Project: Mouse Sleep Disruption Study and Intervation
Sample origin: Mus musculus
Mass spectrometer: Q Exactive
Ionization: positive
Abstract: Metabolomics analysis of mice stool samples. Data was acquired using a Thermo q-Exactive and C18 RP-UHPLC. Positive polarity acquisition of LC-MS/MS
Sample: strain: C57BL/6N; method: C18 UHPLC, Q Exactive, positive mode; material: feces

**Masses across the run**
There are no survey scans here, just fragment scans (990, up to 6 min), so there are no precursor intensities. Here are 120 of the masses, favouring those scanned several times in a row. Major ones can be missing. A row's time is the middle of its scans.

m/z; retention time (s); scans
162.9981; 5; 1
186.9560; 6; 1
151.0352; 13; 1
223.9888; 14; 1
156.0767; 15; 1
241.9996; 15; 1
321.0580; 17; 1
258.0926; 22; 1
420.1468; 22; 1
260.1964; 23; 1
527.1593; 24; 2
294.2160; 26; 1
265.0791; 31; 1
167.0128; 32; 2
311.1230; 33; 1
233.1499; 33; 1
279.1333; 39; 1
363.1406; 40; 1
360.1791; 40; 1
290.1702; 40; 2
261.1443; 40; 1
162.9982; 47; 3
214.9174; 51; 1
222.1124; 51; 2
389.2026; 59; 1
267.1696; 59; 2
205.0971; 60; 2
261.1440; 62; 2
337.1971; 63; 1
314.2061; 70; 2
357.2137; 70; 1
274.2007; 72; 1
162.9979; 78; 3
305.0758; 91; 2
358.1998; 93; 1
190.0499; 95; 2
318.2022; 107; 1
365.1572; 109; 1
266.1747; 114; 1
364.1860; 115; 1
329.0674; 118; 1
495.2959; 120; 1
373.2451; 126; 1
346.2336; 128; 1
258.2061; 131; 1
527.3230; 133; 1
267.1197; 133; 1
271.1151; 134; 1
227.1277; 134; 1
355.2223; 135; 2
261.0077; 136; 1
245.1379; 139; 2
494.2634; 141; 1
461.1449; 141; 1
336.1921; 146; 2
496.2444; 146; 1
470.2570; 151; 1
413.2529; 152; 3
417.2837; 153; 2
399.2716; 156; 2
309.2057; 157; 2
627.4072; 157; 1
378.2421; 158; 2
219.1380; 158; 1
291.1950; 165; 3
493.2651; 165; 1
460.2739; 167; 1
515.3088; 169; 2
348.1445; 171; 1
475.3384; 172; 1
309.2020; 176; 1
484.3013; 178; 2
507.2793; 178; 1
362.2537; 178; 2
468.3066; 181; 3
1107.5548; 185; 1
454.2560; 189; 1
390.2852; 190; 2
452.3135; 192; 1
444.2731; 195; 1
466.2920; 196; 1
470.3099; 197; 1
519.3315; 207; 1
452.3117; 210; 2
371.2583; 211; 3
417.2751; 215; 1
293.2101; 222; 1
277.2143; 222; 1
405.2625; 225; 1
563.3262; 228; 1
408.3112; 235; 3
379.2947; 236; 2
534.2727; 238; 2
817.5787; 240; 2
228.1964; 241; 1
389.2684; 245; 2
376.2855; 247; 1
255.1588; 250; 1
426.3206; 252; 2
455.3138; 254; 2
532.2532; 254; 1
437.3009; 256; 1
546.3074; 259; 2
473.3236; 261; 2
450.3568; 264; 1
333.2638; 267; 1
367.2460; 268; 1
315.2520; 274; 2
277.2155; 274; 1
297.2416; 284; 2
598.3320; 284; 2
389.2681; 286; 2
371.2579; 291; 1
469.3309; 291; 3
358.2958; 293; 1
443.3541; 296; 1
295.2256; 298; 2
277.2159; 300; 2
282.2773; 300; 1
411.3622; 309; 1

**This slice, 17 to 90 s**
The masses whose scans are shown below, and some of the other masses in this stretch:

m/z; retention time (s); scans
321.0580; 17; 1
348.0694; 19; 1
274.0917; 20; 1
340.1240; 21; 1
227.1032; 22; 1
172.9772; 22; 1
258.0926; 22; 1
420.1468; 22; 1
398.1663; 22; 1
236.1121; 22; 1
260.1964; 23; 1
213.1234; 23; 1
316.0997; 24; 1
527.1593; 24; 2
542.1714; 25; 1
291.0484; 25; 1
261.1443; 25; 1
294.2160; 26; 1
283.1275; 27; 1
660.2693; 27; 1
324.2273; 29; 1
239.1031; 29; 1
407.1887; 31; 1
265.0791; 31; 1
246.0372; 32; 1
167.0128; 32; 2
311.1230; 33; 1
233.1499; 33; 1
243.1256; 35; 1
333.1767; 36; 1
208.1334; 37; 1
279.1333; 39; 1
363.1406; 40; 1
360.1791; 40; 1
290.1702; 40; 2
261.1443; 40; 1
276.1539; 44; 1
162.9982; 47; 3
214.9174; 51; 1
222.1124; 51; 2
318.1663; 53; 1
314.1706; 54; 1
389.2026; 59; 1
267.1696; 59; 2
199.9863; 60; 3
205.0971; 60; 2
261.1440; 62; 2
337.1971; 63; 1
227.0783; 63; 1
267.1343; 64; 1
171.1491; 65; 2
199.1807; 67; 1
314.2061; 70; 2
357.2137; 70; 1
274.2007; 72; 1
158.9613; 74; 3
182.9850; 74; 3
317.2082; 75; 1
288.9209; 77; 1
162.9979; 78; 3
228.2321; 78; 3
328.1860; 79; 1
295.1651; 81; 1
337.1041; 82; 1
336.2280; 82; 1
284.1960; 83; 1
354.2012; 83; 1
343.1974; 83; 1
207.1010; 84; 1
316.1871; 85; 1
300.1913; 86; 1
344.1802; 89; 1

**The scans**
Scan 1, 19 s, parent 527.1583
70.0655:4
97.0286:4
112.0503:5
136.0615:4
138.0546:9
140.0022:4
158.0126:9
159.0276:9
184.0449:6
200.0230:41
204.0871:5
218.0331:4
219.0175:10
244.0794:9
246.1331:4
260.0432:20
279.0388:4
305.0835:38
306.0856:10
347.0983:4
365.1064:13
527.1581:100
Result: Likely formula C18H32O16 ([M+Na]+, ion C18H32NaO16+). A better scan would help confirm this.
Candidates for C18H32O16 [M+Na]+, with the chance of each: OCC(O)C1OC(OCC2OC(O)C(OC3OC(CO)C(O)C(O)C3O)C(O)C2O)C(O)C1O: 6%; OCC1OC(OCC2OC(O)C(O)C(OC3OC(CO)C(O)C(O)C3O)C2O)C(O)C(O)C1O: 4%; OCC1OC(OCC2OC(O)C(OC3OC(CO)C(O)C(O)C3O)C(O)C2O)C(O)C(O)C1O: 3%; none of these: 87%
Annotated peaks: 527.1581 = precursor; 365.1064 = C12H22NaO11+ (loss of C6H10O5); 305.0835 = C10H18NaO9+; 97.0286 = C5H5O2+

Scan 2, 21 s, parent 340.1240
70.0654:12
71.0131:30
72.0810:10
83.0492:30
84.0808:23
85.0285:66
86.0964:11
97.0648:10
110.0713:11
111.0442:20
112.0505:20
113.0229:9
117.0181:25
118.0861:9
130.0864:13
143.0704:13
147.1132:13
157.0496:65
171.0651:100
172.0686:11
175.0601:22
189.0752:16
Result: Best ion formula, uncertain: C12H22NO10+.
Annotated peaks: 189.0752 = C8H13O5+ (loss of C4H9NO5); 175.0601 = C7H11O5+ (loss of C5H11NO5); 171.0651 = C8H11O4+ (loss of C4H11NO6); 157.0496 = C7H9O4+ (loss of C5H13NO6); 143.0704 = C7H11O3+ (loss of C5H11NO7); 117.0181 = C4H5O4+; 113.0229 = C5H5O3+; 111.0442 = C6H7O2+; 97.0648 = C6H9O+; 85.0285 = C4H5O2+; 83.0492 = C5H7O+; 71.0131 = C3H3O2+

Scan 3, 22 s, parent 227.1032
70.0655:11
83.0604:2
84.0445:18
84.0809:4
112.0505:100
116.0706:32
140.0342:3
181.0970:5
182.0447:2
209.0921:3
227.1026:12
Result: Likely formula C10H14N2O4 ([M+H]+, ion C10H15N2O4+).

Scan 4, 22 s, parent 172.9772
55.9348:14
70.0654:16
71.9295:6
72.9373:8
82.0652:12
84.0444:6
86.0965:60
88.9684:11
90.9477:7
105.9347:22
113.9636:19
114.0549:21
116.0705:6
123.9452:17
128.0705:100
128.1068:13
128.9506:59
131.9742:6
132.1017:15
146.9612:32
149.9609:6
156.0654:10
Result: Likely inorganic or metal-containing ion.

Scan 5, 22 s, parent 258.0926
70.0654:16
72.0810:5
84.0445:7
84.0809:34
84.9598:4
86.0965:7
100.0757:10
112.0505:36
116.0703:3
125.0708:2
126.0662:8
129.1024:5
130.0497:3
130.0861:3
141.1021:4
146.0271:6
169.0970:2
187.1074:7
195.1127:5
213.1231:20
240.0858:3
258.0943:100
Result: Best ion formula, uncertain: C9H17NNaO6+. This ion alone may not settle the call.
Annotated peaks: 258.0943 = precursor; 240.0858 = C9H15NNaO5+ (loss of H2O); 130.0861 = C6H12NO2+ (loss of C3H5NaO4); 130.0497 = C5H8NO3+ (loss of C4H9NaO3); 116.0703 = C5H10NO2+ (loss of C4H7NaO4); 100.0757 = C5H10NO+ (loss of C4H7NaO5); 86.0965 = C5H12N+ (loss of C4H5NaO6); 84.0809 = C5H10N+ (loss of C4H7NaO6); 84.0445 = C4H6NO+ (loss of C5H11NaO5); 72.0810 = C4H10N+ (loss of C5H7NaO6); 70.0654 = C4H8N+ (loss of C5H9NaO6)

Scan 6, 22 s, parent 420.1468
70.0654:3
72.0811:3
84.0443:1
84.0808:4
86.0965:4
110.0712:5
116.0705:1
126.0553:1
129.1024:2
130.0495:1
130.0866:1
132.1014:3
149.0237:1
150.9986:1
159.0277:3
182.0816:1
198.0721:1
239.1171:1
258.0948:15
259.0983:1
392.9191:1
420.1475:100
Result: Tentatively COC1OC(CO)C(OC2OC(CO)C(O)C(O)C2NC(C)=O)C(O)C1O or a related isomer (C15H27NO11, [M+Na]+). This ion alone may not settle the call.
Annotated peaks: 420.1475 = precursor; 258.0948 = C9H17NNaO6+ (loss of C6H10O5); 182.0816 = C9H12NO3+; 159.0277 = C6H7O5+; 149.0237 = C8H5O3+; 132.1014 = C6H14NO2+; 130.0866 = C6H12NO2+; 130.0495 = C5H8NO3+; 126.0553 = C6H8NO2+; 116.0705 = C5H10NO2+; 86.0965 = C5H12N+; 84.0808 = C5H10N+; 84.0443 = C4H6NO+; 72.0811 = C4H10N+; 70.0654 = C4H8N+

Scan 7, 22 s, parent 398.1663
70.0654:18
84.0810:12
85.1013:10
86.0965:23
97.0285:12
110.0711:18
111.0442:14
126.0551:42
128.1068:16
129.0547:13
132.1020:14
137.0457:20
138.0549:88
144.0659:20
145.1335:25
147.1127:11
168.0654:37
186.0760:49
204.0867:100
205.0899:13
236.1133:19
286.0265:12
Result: Elutes with scan 6, and together they fit one molecule, C15H27NO11, as [M+Na]+ there and [M+H]+ here. So this ion is probably C15H28NO11+.
Candidates for C15H27NO11 [M+H]+, with the chance of each: COC1OC(CO)C(O)C(OC2OC(CO)C(O)C(O)C2O)C1NC(C)=O: 16%; beta-Galp-(1->4)-GlcpNAc-OMe, COC1OC(CO)C(OC2OC(CO)C(O)C(O)C2O)C(O)C1NC(C)=O: 8%; none of these: 76%
Annotated peaks: 236.1133 = C9H18NO6+ (loss of C6H10O5); 204.0867 = C8H14NO5+ (loss of C7H14O6); 186.0760 = C8H12NO4+; 168.0654 = C8H10NO3+; 144.0659 = C6H10NO3+; 138.0549 = C7H8NO2+; 132.1020 = C6H14NO2+; 129.0547 = C6H9O3+; 128.1068 = C7H14NO+; 126.0551 = C6H8NO2+; 111.0442 = C6H7O2+; 97.0285 = C5H5O2+; 86.0965 = C5H12N+; 85.1013 = C6H13+; 84.0810 = C5H10N+; 70.0654 = C4H8N+

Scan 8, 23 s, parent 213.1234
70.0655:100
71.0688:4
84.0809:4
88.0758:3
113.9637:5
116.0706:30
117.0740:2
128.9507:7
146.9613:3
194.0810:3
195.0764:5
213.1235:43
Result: Likely Pro-Pro, O=C(O)C1CCCN1C(=O)C1CCCN1 or a close isomer (C10H16N2O3, [M+H]+). Likely class: Carboxylic acids and derivatives.
Annotated peaks: 213.1235 = precursor; 116.0706 = C5H10NO2+ (loss of C5H7NO); 84.0809 = C5H10N+ (loss of C5H7NO3); 70.0655 = C4H8N+ (loss of C6H9NO3)

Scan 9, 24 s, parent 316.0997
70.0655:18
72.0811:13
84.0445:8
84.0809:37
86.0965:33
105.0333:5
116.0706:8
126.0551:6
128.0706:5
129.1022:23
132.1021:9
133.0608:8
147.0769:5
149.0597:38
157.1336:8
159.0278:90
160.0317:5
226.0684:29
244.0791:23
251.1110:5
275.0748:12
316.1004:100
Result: Tentatively N-Acetylmuramic Acid, CC(=O)NC1C(O)OC(CO)C(O)C1OC(C)C(=O)O (C11H19NO8, [M+Na]+). This ion alone may not settle the call.
Annotated peaks: 316.1004 = precursor; 251.1110 = C10H19O7+ (loss of CNNaO); 244.0791 = C8H15NNaO6+ (loss of C3H4O2); 226.0684 = C8H13NNaO5+ (loss of C3H6O3); 159.0278 = C6H7O5+ (loss of C5H12NNaO3); 149.0597 = C9H9O2+; 147.0769 = C8H12NaO+ (loss of C3H7NO7); 132.1021 = C6H14NO2+ (loss of C5H5NaO6); 128.0706 = C6H10NO2+ (loss of C5H9NaO6); 126.0551 = C6H8NO2+ (loss of C5H11NaO6); 116.0706 = C5H10NO2+; 105.0333 = C7H5O+; 86.0965 = C5H12N+; 84.0809 = C5H10N+; 84.0445 = C4H6NO+; 72.0811 = C4H10N+; 70.0655 = C4H8N+

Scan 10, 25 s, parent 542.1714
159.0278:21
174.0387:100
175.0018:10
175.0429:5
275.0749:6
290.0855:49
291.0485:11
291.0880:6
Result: Ranked ion formulas (unconfirmed): C20H32NO16+ 0.67; C24H32NO11S+ 0.08. If C20H32NO16+: assigned product ions: 291.0485 C14H11O7+, 290.0855 C11H16NO8+, 275.0749 C11H15O8+, 174.0387 C6H8NO5+, 159.0278 C6H7O5+. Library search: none.

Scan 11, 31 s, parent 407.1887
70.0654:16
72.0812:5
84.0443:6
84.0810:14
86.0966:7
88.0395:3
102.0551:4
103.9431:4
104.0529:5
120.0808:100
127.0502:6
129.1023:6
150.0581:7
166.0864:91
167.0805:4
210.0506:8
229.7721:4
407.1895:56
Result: Best ion formula, uncertain: C17H28N4NaO6+. This ion alone may not settle the call.
Annotated peaks: 407.1895 = precursor; 210.0506 = C8H8N3O4+ (loss of C9H20NNaO2); 166.0864 = C9H12NO2+; 129.1023 = C6H13N2O+; 127.0502 = C5H7N2O2+; 120.0808 = C8H10N+; 86.0966 = C5H12N+; 84.0810 = C5H10N+; 84.0443 = C4H6NO+; 72.0812 = C4H10N+; 70.0654 = C4H8N+

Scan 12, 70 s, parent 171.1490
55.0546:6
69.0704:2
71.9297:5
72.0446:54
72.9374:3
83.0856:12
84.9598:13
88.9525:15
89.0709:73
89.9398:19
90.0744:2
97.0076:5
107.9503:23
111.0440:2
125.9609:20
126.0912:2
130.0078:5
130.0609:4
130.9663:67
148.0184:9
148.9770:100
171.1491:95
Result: Best ion formula, uncertain: C9H19N2O+. May be an in-source fragment. Some main peaks are unassigned, so the spectrum may be mixed.

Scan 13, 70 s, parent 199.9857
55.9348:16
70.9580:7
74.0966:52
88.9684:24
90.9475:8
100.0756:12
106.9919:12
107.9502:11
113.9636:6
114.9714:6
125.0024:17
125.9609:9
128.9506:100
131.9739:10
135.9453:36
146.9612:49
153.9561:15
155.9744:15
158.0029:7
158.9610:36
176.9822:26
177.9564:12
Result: Likely iron adduct ion: FeC5H8N2O3+. A better scan would help confirm this.

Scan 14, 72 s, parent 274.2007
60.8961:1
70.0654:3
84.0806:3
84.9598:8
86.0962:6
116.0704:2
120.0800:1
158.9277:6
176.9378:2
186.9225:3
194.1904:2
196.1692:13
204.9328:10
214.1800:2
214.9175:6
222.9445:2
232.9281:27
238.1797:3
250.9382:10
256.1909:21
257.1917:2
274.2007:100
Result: Likely formula C14H27NO4 ([M+H]+, ion C14H28NO4+).

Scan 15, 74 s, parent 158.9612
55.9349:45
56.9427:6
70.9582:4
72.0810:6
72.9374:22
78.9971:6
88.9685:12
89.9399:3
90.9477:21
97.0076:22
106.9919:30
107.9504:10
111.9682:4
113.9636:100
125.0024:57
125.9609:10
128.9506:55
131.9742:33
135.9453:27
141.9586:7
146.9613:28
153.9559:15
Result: Likely inorganic or metal-containing ion.

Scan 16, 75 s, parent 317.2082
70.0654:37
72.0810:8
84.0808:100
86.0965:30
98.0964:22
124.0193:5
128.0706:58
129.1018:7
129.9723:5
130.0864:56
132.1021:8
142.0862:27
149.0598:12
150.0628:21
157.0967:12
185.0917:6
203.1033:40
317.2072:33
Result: Likely formula C15H28N2O5 ([M+H]+, ion C15H29N2O5+). Likely class: Carboxylic acids and derivatives.
Annotated peaks: 317.2072 = precursor; 203.1033 = C8H15N2O4+ (loss of C7H14O); 185.0917 = C8H13N2O3+ (loss of C7H16O2); 157.0967 = C7H13N2O2+ (loss of C8H16O3); 149.0598 = C9H9O2+; 142.0862 = C7H12NO2+ (loss of C8H17NO3); 132.1021 = C6H14NO2+ (loss of C9H15NO3); 130.0864 = C6H12NO2+ (loss of C9H17NO3); 129.1018 = C6H13N2O+ (loss of C9H16O4); 128.0706 = C6H10NO2+ (loss of C9H19NO3); 98.0964 = C6H12N+; 86.0965 = C5H12N+; 84.0808 = C5H10N+; 72.0810 = C4H10N+; 70.0654 = C4H8N+

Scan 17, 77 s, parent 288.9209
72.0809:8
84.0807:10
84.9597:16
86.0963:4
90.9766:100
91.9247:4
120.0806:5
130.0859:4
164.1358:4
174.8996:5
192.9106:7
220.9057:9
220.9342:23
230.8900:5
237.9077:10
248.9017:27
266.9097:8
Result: Likely inorganic or metal-containing ion.

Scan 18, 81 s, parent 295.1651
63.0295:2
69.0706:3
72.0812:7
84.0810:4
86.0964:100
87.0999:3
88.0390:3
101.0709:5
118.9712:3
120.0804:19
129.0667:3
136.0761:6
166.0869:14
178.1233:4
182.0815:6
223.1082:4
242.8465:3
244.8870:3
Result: Tentatively H-Leu-Tyr-OH, CC(C)CC(N)C(=O)NC(Cc1ccc(O)cc1)C(=O)O or a related isomer (C15H22N2O4, [M+H]+). Likely class: Carboxylic acids and derivatives.
Annotated peaks: 182.0815 = C9H12NO3+ (loss of C6H11NO); 166.0869 = C9H12NO2+ (loss of C6H11NO2); 136.0761 = C8H10NO+ (loss of C7H13NO3); 120.0804 = C8H10N+ (loss of C7H13NO4); 101.0709 = C4H9N2O+ (loss of C11H14O3); 86.0964 = C5H12N+; 72.0812 = C4H10N+

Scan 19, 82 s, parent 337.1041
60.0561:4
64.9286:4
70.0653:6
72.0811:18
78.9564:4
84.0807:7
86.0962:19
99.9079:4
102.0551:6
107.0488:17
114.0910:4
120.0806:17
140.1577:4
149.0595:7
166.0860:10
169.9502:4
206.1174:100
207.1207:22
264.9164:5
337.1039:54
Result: Small ions: 120.0806 C8H10N+, 102.0551 C4H8NO2+, 86.0962 C5H12N+, 84.0807 C5H10N+, 72.0811 C4H10N+, 70.0653 C4H8N+. Ranked ion formulas (unconfirmed): C16H21N2O2S2+ 0.35; C15H17N2O7+ 0.11. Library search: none.

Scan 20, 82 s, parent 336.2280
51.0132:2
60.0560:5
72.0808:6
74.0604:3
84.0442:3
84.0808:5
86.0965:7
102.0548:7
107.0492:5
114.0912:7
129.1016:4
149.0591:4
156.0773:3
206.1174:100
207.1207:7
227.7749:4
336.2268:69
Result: Likely formula C18H29N3O3 ([M+H]+, ion C18H30N3O3+).
Candidates for C18H29N3O3 [M+H]+, with the chance of each: CC(=O)NCCCCNCCCNC(=O)CCc1ccc(O)cc1 (in silico): 15%; CC(=O)NCCCNCCCCNC(=O)CCc1ccc(O)cc1 (in silico): 3%; none of these: 82%
Annotated peaks: 336.2268 = precursor; 206.1174 = C12H16NO2+ (loss of C6H14N2O); 149.0591 = C9H9O2+ (loss of C9H21N3O); 114.0912 = C6H12NO+; 107.0492 = C7H7O+; 102.0548 = C4H8NO2+; 86.0965 = C5H12N+; 84.0808 = C5H10N+; 72.0808 = C4H10N+

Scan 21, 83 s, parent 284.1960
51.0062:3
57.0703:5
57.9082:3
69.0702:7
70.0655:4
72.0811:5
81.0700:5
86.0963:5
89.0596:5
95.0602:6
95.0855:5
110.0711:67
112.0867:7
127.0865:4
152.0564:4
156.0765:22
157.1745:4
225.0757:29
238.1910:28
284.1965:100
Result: Likely formula C14H25N3O3 ([M+H]+, ion C14H26N3O3+). Likely class: Carboxylic acids and derivatives.
Candidates for C14H25N3O3 [M+H]+, with the chance of each: CCCCCCCC(O)NC(Cc1cnc[nH]1)C(=O)O (in silico): 13%; none of these: 87%
Annotated peaks: 284.1965 = precursor; 238.1910 = C13H24N3O+ (loss of CH2O2); 156.0765 = C6H10N3O2+ (loss of C8H16O); 127.0865 = C6H11N2O+ (loss of C8H15NO2); 112.0867 = C5H10N3+ (loss of C9H16O3); 110.0711 = C5H8N3+ (loss of C9H18O3); 95.0855 = C7H11+ (loss of C7H15N3O3); 95.0602 = C5H7N2+ (loss of C9H19NO3); 86.0963 = C5H12N+ (loss of C9H14N2O3); 81.0700 = C6H9+; 72.0811 = C4H10N+; 70.0655 = C4H8N+; 69.0702 = C5H9+; 57.0703 = C4H9+

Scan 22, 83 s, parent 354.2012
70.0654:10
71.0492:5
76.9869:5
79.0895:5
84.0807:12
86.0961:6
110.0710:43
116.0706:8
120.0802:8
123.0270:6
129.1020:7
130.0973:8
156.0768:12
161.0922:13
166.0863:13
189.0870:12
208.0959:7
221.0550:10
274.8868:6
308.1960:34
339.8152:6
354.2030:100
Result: Best ion formula, uncertain: C17H28N3O5+. A better scan would help confirm this.
Annotated peaks: 354.2030 = precursor; 308.1960 = C16H26N3O3+ (loss of CH2O2); 208.0959 = C11H14NO3+ (loss of C6H14N2O2); 189.0870 = C7H13N2O4+ (loss of C10H15NO); 166.0863 = C9H12NO2+ (loss of C8H16N2O3); 161.0922 = C6H13N2O3+ (loss of C11H15NO2); 156.0768 = C6H10N3O2+ (loss of C11H18O3); 130.0973 = C5H12N3O+; 129.1020 = C6H13N2O+; 120.0802 = C8H10N+; 116.0706 = C5H10NO2+; 110.0710 = C5H8N3+; 86.0961 = C5H12N+; 84.0807 = C5H10N+; 71.0492 = C4H7O+; 70.0654 = C4H8N+

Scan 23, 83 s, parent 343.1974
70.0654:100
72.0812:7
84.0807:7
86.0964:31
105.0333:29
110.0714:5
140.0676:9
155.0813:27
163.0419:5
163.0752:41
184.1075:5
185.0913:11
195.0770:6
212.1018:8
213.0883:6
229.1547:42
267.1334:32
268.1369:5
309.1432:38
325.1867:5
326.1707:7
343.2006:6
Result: Tentatively Asn-Pro-Ile, CCC(C)C(NC(=O)C1CCCN1C(=O)C(N)CC(N)=O)C(=O)O or a related isomer (C15H26N4O5, [M+H]+).
Candidates for C15H26N4O5 [M+H]+, with the chance of each: Asn-Pro-Ile, CCC(C)C(NC(=O)C1CCCN1C(=O)C(N)CC(N)=O)C(=O)O: 13%; Asn-Pro-Leu, CC(C)CC(NC(=O)C1CCCN1C(=O)C(N)CC(N)=O)C(=O)O: 8%; none of these: 79%
Annotated peaks: 343.2006 = precursor; 326.1707 = C15H24N3O5+ (loss of NH3); 325.1867 = C15H25N4O4+ (loss of H2O); 267.1334 = C13H19N2O4+ (loss of C2H8N2O); 229.1547 = C11H21N2O3+ (loss of C4H6N2O2); 213.0883 = C9H13N2O4+ (loss of C6H14N2O); 212.1018 = C9H14N3O3+ (loss of C6H13NO2); 195.0770 = C9H11N2O3+ (loss of C6H16N2O2); 185.0913 = C8H13N2O3+ (loss of C7H14N2O2); 184.1075 = C8H14N3O2+ (loss of C7H13NO3); 163.0752 = C10H11O2+ (loss of C5H16N4O3); 155.0813 = C7H11N2O2+ (loss of C8H16N2O3); 110.0714 = C5H8N3+; 105.0333 = C7H5O+; 86.0964 = C5H12N+; 84.0807 = C5H10N+; 72.0812 = C4H10N+; 70.0654 = C4H8N+

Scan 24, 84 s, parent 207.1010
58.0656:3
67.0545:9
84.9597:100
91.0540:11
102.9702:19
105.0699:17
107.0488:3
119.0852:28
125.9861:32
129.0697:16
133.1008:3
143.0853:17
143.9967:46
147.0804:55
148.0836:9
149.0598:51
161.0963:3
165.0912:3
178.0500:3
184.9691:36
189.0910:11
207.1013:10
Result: Best ion formula, uncertain: C12H15O3+. Some main peaks are unassigned, so the spectrum may be mixed.

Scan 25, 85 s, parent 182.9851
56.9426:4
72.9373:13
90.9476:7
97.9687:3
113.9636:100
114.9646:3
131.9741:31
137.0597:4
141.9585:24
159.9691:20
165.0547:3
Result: Likely inorganic or metal-containing ion.

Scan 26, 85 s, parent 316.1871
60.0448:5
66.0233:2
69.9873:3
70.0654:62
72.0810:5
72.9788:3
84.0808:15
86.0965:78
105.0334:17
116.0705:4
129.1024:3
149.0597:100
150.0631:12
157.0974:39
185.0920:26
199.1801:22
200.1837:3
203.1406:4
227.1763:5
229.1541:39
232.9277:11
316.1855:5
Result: Tentatively Ser-Pro-Ile, CCC(C)C(NC(=O)C1CCCN1C(=O)C(N)CO)C(=O)O or a related isomer (C14H25N3O5, [M+H]+).
Candidates for C14H25N3O5 [M+H]+, with the chance of each: Ser-Pro-Ile, CCC(C)C(NC(=O)C1CCCN1C(=O)C(N)CO)C(=O)O: 14%; none of these: 86%
Annotated peaks: 316.1855 = precursor; 229.1541 = C11H21N2O3+ (loss of C3H5NO2); 227.1763 = C12H23N2O2+ (loss of C2H3NO3); 199.1801 = C11H23N2O+ (loss of C3H3NO4); 185.0920 = C8H13N2O3+ (loss of C6H13NO2); 157.0974 = C7H13N2O2+ (loss of C7H13NO3); 149.0597 = C9H9O2+; 116.0705 = C5H10NO2+; 105.0334 = C7H5O+; 86.0965 = C5H12N+; 84.0808 = C5H10N+; 72.0810 = C4H10N+; 70.0654 = C4H8N+; 60.0448 = C2H6NO+

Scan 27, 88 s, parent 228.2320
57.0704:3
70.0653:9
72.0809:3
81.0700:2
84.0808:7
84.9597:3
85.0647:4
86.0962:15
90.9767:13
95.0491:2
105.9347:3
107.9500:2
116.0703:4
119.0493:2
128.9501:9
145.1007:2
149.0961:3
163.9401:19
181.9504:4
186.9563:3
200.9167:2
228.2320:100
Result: Best ion formula, uncertain: C14H30NO+. A better scan would help confirm this.

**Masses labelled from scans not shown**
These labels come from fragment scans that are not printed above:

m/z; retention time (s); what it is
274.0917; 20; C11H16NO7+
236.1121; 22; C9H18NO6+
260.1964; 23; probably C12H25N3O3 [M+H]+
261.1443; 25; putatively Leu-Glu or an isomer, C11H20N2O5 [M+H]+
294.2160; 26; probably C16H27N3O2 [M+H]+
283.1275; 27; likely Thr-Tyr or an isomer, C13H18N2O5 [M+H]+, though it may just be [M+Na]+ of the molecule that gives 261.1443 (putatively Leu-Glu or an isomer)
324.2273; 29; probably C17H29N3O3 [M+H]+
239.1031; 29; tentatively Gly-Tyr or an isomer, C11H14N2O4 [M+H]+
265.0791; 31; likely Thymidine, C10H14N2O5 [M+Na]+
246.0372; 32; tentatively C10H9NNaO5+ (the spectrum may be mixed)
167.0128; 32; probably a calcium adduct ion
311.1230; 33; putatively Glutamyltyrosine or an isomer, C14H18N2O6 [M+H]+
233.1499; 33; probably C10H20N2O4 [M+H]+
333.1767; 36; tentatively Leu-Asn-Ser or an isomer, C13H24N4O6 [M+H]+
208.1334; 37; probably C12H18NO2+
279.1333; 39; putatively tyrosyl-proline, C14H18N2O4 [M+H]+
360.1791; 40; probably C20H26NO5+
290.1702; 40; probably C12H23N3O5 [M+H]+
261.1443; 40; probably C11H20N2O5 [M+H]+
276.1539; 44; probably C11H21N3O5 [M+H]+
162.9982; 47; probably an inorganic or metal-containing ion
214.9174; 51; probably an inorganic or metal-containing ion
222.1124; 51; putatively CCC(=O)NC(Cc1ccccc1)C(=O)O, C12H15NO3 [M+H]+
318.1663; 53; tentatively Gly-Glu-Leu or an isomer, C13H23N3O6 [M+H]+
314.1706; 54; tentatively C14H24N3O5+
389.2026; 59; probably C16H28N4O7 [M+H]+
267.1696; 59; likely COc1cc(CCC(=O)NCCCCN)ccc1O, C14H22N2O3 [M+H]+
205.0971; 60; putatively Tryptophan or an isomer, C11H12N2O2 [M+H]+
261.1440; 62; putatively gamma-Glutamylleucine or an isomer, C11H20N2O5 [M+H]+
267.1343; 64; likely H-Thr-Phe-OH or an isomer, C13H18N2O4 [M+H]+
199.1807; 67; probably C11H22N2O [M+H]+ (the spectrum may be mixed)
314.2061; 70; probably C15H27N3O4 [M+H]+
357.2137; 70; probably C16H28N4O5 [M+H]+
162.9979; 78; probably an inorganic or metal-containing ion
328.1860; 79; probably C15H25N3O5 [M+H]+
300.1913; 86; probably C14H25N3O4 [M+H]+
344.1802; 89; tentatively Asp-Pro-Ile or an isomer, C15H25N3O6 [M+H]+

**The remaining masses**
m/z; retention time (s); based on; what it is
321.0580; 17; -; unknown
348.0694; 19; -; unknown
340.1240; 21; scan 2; tentatively C12H22NO10+
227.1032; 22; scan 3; probably C10H14N2O4 [M+H]+
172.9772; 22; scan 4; probably an inorganic or metal-containing ion
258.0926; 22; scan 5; tentatively C9H17NNaO6+
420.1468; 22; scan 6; tentatively COC1OC(CO)C(OC2OC(CO)C(O)C(O)C2NC(C)=O)C(O)C1O or an isomer, C15H27NO11 [M+Na]+
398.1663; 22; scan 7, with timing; probably [M+H]+ of the molecule that gives 420.1468 (C15H27NO11)
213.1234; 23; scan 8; likely Pro-Pro or an isomer, C10H16N2O3 [M+H]+
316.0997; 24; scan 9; tentatively N-Acetylmuramic Acid, C11H19NO8 [M+Na]+
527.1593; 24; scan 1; probably C18H32O16 [M+Na]+
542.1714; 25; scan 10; unknown
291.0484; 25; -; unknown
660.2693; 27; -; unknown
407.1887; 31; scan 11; tentatively C17H28N4NaO6+
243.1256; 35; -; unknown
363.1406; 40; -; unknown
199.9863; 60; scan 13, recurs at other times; probably an iron adduct ion (perhaps background, or a peak's tail)
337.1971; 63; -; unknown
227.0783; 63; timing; probably [M+Na]+ of the molecule that gives 205.0971 (putatively Tryptophan or an isomer)
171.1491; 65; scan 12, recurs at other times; tentatively C9H19N2O+ (the spectrum may be mixed) (perhaps background, or a peak's tail)
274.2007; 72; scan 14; probably C14H27NO4 [M+H]+
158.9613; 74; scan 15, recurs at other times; probably an inorganic or metal-containing ion (perhaps background, or a peak's tail)
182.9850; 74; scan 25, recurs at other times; probably an inorganic or metal-containing ion (perhaps background, or a peak's tail)
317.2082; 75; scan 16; probably C15H28N2O5 [M+H]+
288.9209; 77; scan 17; probably an inorganic or metal-containing ion
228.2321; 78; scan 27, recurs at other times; tentatively C14H30NO+ (perhaps background, or a peak's tail)
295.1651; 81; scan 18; tentatively H-Leu-Tyr-OH or an isomer, C15H22N2O4 [M+H]+
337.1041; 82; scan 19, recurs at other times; unknown (perhaps background, or a peak's tail)
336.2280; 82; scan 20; probably C18H29N3O3 [M+H]+
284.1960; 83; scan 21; probably C14H25N3O3 [M+H]+
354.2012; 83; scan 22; tentatively C17H28N3O5+
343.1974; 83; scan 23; tentatively Asn-Pro-Ile or an isomer, C15H26N4O5 [M+H]+
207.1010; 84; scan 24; tentatively C12H15O3+ (the spectrum may be mixed)
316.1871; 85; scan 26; tentatively Ser-Pro-Ile or an isomer, C14H25N3O5 [M+H]+

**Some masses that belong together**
- At 22 s, 2 masses probably come from one molecule, tentatively COC1OC(CO)C(OC2OC(CO)C(O)C(O)C2NC(C)=O)C(O)C1O or an isomer (C15H27NO11): 420.1468 [M+Na]+ and 398.1663 [M+H]+.
- At 60 s, 2 masses probably come from one molecule, putatively Tryptophan or an isomer (C11H12N2O2): 205.0971 [M+H]+ and 227.0783 [M+Na]+.